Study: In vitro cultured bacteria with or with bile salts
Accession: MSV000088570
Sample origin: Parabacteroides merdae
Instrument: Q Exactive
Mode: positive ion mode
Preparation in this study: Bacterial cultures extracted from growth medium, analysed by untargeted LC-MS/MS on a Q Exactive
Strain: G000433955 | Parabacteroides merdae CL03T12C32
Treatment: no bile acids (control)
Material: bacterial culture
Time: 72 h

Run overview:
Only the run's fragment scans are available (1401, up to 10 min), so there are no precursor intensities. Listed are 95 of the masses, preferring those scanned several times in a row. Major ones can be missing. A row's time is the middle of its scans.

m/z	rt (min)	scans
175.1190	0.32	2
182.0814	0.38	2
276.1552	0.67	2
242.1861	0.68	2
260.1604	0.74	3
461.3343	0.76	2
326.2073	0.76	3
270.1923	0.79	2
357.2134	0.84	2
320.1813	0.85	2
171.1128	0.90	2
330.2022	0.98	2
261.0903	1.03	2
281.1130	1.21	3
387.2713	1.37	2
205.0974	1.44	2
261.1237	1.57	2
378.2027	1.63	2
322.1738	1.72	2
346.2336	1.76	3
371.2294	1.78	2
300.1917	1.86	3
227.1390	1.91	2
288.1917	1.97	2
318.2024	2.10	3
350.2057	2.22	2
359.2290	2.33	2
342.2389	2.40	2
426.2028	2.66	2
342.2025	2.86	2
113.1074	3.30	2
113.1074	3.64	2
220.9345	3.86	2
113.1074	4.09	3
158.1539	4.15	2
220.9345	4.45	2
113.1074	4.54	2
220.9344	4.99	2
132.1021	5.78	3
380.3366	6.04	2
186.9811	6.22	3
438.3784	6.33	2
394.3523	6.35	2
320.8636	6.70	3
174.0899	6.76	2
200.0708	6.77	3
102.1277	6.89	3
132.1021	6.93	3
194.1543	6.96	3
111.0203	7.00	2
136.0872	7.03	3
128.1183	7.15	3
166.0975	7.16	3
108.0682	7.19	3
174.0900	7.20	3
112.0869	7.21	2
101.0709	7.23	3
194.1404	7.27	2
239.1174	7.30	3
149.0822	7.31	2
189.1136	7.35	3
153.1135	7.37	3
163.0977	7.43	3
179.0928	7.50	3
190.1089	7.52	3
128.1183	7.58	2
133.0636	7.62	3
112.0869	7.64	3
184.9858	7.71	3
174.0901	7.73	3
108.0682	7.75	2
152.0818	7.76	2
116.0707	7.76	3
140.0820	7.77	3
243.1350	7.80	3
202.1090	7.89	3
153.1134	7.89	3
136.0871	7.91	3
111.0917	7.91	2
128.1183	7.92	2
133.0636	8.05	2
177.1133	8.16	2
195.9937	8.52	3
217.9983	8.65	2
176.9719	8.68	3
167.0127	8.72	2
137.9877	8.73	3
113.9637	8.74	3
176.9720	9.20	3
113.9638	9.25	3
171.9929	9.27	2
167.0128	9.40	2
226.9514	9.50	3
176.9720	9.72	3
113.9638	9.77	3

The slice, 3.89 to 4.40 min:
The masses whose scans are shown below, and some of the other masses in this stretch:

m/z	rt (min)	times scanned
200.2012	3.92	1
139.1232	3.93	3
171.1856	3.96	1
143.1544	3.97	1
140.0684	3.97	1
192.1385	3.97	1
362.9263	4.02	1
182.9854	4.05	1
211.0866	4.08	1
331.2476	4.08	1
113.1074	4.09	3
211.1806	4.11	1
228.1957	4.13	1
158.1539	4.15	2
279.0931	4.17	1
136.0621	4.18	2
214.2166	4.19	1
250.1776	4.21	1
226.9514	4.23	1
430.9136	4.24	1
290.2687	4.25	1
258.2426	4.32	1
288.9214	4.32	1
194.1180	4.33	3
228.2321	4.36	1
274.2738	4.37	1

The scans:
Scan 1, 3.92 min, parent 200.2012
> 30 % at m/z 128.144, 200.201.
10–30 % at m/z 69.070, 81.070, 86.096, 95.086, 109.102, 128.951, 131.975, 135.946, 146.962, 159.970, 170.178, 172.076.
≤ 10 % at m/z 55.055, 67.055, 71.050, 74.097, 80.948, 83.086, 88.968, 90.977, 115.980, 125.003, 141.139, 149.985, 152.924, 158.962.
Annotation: Ion formula probably C12H26NO+. A better scan would help confirm this.

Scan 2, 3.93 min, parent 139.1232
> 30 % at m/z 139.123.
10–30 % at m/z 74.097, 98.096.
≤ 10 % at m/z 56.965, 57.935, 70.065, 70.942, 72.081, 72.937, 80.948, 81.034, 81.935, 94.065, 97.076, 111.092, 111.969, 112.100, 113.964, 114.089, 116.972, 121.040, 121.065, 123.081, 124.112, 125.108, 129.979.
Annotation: Ion formula probably C8H15N2+. May be an in-source fragment. Confidence 0.79.
Peak assignments: 70.065 C4H8N+ (C4H7N lost) | 72.081 C4H10N+ (C4H5N lost) | 74.097 C4H12N+ (C4H3N lost) | 94.065 C6H8N+ (C2H7N lost) | 97.076 C5H9N2+ (C3H6 lost) | 98.096 C6H12N+ (C2H3N lost) | 111.092 C6H11N2+ (C2H4 lost) | 125.108 C7H13N2+ (CH2 lost) | 139.123 precursor

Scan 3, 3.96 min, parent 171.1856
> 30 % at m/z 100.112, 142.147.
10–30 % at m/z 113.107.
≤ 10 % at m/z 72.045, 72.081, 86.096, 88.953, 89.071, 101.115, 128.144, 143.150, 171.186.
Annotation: Likely formula C10H22N2 ([M+H]+, ion C10H23N2+). Confidence 0.89.
Chance of each structure for C10H22N2 [M+H]+: N,N,N',N'-tetraethylethene-1,2-diamine, CCN(C=CN(CC)CC)CC (17%) | other (83%)
Peak assignments: 72.081 C4H10N+ (C6H13N lost) | 86.096 C5H12N+ (C5H11N lost) | 100.112 C6H14N+ (C4H9N lost) | 113.107 C6H13N2+ (C4H10 lost) | 128.144 C8H18N+ (C2H5N lost) | 171.186 precursor

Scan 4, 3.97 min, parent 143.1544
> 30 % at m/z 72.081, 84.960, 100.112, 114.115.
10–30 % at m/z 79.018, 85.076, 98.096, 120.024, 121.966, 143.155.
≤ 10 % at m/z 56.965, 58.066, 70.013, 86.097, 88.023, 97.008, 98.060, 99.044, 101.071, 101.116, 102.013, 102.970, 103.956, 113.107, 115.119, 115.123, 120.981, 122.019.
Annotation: Likely formula C8H18N2 ([M+H]+, ion C8H19N2+). Confidence 0.74.
Peak assignments: 72.081 C4H10N+ (C4H9N lost) | 85.076 C4H9N2+ (C4H10 lost) | 86.097 C5H12N+ (C3H7N lost) | 98.096 C6H12N+ (C2H7N lost) | 100.112 C6H14N+ (C2H5N lost) | 113.107 C6H13N2+ (C2H6 lost) | 143.155 precursor

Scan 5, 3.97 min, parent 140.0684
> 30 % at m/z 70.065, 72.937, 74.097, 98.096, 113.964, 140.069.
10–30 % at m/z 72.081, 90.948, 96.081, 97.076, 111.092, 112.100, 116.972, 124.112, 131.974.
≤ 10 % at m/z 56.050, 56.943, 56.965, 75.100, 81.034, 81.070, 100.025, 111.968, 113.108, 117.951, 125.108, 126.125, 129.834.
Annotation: By mass alone: 72.081 C4H10N+, 70.065 C4H8N+. Possible markers: 70.065 (proline immonium). No confident formula. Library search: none.

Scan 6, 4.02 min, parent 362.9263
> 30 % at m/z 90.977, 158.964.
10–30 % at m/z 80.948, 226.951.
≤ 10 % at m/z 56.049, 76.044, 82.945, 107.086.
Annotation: Likely salt cluster ion. Confidence 0.94.

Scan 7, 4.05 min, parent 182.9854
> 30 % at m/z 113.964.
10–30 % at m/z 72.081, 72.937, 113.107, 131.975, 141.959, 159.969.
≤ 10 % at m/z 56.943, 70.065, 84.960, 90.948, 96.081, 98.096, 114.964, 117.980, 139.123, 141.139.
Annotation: Likely inorganic or metal-containing ion. Confidence 0.80.

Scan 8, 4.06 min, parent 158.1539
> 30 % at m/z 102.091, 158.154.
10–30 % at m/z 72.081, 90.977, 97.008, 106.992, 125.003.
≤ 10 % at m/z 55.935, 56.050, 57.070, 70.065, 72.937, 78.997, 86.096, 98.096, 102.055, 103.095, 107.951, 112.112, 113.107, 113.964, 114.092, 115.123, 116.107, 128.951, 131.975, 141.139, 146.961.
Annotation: Composition C9H20NO+; not identified further. Confidence 1.00.
Peak assignments: 57.070 C4H9+ | 70.065 C4H8N+ (C5H12O lost) | 72.081 C4H10N+ (C5H10O lost) | 86.096 C5H12N+ (C4H8O lost) | 98.096 C6H12N+ (C3H8O lost) | 102.091 C5H12NO+ (C4H8 lost) | 112.112 C7H14N+ (C2H6O lost) | 114.092 C6H12NO+ (C3H8 lost) | 116.107 C6H14NO+ (C3H6 lost) | 158.154 precursor

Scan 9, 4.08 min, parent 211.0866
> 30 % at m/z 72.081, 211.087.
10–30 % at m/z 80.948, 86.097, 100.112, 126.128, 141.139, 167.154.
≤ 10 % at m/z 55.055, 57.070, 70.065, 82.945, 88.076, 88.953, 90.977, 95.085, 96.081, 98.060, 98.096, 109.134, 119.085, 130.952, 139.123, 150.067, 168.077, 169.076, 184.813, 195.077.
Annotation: Ion formula probably C13H11N2O+. This spectrum alone may not be enough to confirm it.

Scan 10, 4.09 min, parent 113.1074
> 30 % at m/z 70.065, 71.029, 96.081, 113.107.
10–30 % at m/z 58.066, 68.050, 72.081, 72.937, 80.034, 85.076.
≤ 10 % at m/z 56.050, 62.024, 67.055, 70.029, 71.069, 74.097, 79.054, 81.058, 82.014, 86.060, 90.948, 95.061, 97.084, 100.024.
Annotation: Likely formula C6H12N2 ([M+H]+, ion C6H13N2+). Confidence 0.90.
Peak assignments: 56.050 C3H6N+ (C3H7N lost) | 58.066 C3H8N+ (C3H5N lost) | 68.050 C4H6N+ (C2H7N lost) | 70.065 C4H8N+ (C2H5N lost) | 72.081 C4H10N+ (C2H3N lost) | 85.076 C4H9N2+ (C2H4 lost) | 96.081 C6H10N+ (NH3 lost) | 113.107 precursor

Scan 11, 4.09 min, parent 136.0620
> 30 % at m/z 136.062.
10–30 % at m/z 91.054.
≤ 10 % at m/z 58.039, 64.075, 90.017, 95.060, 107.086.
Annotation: Ion formula probably C5H6N5+. A better scan would help confirm this.

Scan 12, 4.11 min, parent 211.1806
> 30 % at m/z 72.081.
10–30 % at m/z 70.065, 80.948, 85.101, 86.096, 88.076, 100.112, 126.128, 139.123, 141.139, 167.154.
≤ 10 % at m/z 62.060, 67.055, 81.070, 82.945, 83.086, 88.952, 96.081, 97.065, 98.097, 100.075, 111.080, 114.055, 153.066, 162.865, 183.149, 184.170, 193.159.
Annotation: Composition C12H23N2O+; not identified further. Confidence 0.96.
Peak assignments: 70.065 C4H8N+ | 72.081 C4H10N+ | 81.070 C6H9+ | 83.086 C6H11+ | 85.101 C6H13+ | 86.096 C5H12N+ | 88.076 C4H10NO+ | 96.081 C6H10N+ | 98.097 C6H12N+ | 100.112 C6H14N+ | 111.080 C7H11O+ | 126.128 C8H16N+ (C4H7NO lost) | 139.123 C8H15N2+ (C4H8O lost) | 141.139 C8H17N2+ (C4H6O lost) | 167.154 C10H19N2+ (C2H4O lost) | 183.149 C10H19N2O+ (C2H4 lost) | 184.170 C11H22NO+ (HCN lost)

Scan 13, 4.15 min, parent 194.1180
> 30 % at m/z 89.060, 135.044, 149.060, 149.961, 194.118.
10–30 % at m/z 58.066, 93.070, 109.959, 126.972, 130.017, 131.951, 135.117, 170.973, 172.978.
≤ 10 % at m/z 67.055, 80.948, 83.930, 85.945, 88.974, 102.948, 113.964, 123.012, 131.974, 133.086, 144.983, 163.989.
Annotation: Composition C11H16NO2+; not identified further. A better scan would help confirm this.

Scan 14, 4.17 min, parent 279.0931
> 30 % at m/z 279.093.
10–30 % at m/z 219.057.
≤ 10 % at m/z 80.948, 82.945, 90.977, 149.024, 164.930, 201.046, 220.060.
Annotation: Ion formula probably C18H16OP+.

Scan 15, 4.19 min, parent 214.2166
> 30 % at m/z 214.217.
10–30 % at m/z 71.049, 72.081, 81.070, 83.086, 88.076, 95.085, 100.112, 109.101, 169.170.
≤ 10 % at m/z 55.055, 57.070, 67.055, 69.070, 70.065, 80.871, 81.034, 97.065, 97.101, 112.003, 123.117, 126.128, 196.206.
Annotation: Composition C13H28NO+; not identified further. Confidence 1.00.
Peak assignments: 55.055 C4H7+ | 57.070 C4H9+ | 67.055 C5H7+ | 69.070 C5H9+ | 70.065 C4H8N+ | 71.049 C4H7O+ | 72.081 C4H10N+ | 81.070 C6H9+ | 83.086 C6H11+ | 88.076 C4H10NO+ | 95.085 C7H11+ | 97.065 C6H9O+ | 97.101 C7H13+ | 100.112 C6H14N+ | 109.101 C8H13+ | 126.128 C8H16N+ (C5H12O lost) | 196.206 C13H26N+ (H2O lost) | 214.217 precursor

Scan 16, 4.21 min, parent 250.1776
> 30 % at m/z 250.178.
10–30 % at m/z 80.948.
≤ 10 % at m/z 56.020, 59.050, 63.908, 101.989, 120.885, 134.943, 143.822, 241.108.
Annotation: Composition C13H25NNaO2+; not identified further. Another ion of the same compound would help confirm this.

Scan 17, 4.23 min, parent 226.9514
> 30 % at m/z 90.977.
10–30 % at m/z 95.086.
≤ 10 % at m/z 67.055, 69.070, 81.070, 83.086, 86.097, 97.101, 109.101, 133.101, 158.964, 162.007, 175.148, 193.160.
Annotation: Likely salt cluster ion. Confidence 0.97.

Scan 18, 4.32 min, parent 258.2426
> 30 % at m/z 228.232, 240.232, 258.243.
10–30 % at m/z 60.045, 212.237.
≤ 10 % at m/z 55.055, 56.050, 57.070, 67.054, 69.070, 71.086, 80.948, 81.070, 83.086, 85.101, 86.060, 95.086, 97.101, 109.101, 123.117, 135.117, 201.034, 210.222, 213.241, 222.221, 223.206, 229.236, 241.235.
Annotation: Composition C15H32NO2+; not identified further. Confidence 1.00.
Peak assignments: 55.055 C4H7+ | 56.050 C3H6N+ | 57.070 C4H9+ | 60.045 C2H6NO+ | 67.054 C5H7+ | 69.070 C5H9+ | 71.086 C5H11+ | 81.070 C6H9+ | 83.086 C6H11+ | 85.101 C6H13+ | 86.060 C4H8NO+ | 95.086 C7H11+ | 97.101 C7H13+ | 109.101 C8H13+ | 135.117 C10H15+ | 212.237 C14H30N+ (CH2O2 lost) | 222.221 C15H28N+ (2 H2O lost) | 223.206 C15H27O+ (H2O + NH3 lost) | 228.232 C14H30NO+ (CH2O lost) | 240.232 C15H30NO+ (H2O lost) | 258.243 precursor

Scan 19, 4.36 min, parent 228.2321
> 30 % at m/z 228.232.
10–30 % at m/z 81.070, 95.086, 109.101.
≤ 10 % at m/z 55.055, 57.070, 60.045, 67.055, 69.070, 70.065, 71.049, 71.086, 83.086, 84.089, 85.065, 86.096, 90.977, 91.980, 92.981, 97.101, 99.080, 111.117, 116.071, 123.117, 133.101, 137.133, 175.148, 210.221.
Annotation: Composition C14H30NO+; not identified further. Confidence 1.00.
Peak assignments: 55.055 C4H7+ | 57.070 C4H9+ | 60.045 C2H6NO+ | 67.055 C5H7+ | 69.070 C5H9+ | 70.065 C4H8N+ | 71.049 C4H7O+ | 71.086 C5H11+ | 81.070 C6H9+ | 83.086 C6H11+ | 85.065 C5H9O+ | 86.096 C5H12N+ | 95.086 C7H11+ | 97.101 C7H13+ | 99.080 C6H11O+ | 109.101 C8H13+ | 111.117 C8H15+ | 123.117 C9H15+ | 210.221 C14H28N+ (H2O lost) | 228.232 precursor

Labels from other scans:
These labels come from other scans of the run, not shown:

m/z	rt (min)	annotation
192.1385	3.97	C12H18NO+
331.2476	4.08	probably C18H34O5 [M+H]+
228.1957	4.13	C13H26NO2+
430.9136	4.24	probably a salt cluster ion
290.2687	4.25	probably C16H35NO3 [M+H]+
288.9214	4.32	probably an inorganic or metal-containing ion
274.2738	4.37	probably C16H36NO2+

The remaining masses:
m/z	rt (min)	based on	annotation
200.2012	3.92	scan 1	tentatively C12H26NO+
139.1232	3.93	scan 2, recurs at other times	tentatively C8H15N2+ (perhaps background, or a peak's tail)
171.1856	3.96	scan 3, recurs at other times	probably C10H22N2 [M+H]+ (perhaps background, or a peak's tail)
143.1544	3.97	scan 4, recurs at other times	probably C8H18N2 [M+H]+ (perhaps background, or a peak's tail)
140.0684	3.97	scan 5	unassigned
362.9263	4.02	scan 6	probably a salt cluster ion
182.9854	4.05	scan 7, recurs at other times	probably an inorganic or metal-containing ion (perhaps background, or a peak's tail)
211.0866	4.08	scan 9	tentatively C13H11N2O+
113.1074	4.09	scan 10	probably C6H12N2 [M+H]+
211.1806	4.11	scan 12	C12H23N2O+
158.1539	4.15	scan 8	C9H20NO+
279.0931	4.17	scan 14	tentatively C18H16OP+
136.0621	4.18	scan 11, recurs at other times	tentatively C5H6N5+ (perhaps background, or a peak's tail)
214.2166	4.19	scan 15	C13H28NO+
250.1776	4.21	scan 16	probably C13H25NNaO2+
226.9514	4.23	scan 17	probably a salt cluster ion
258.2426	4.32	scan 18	C15H32NO2+
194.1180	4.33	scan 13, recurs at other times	probably C11H16NO2+ (perhaps background, or a peak's tail)
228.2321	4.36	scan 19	C14H30NO+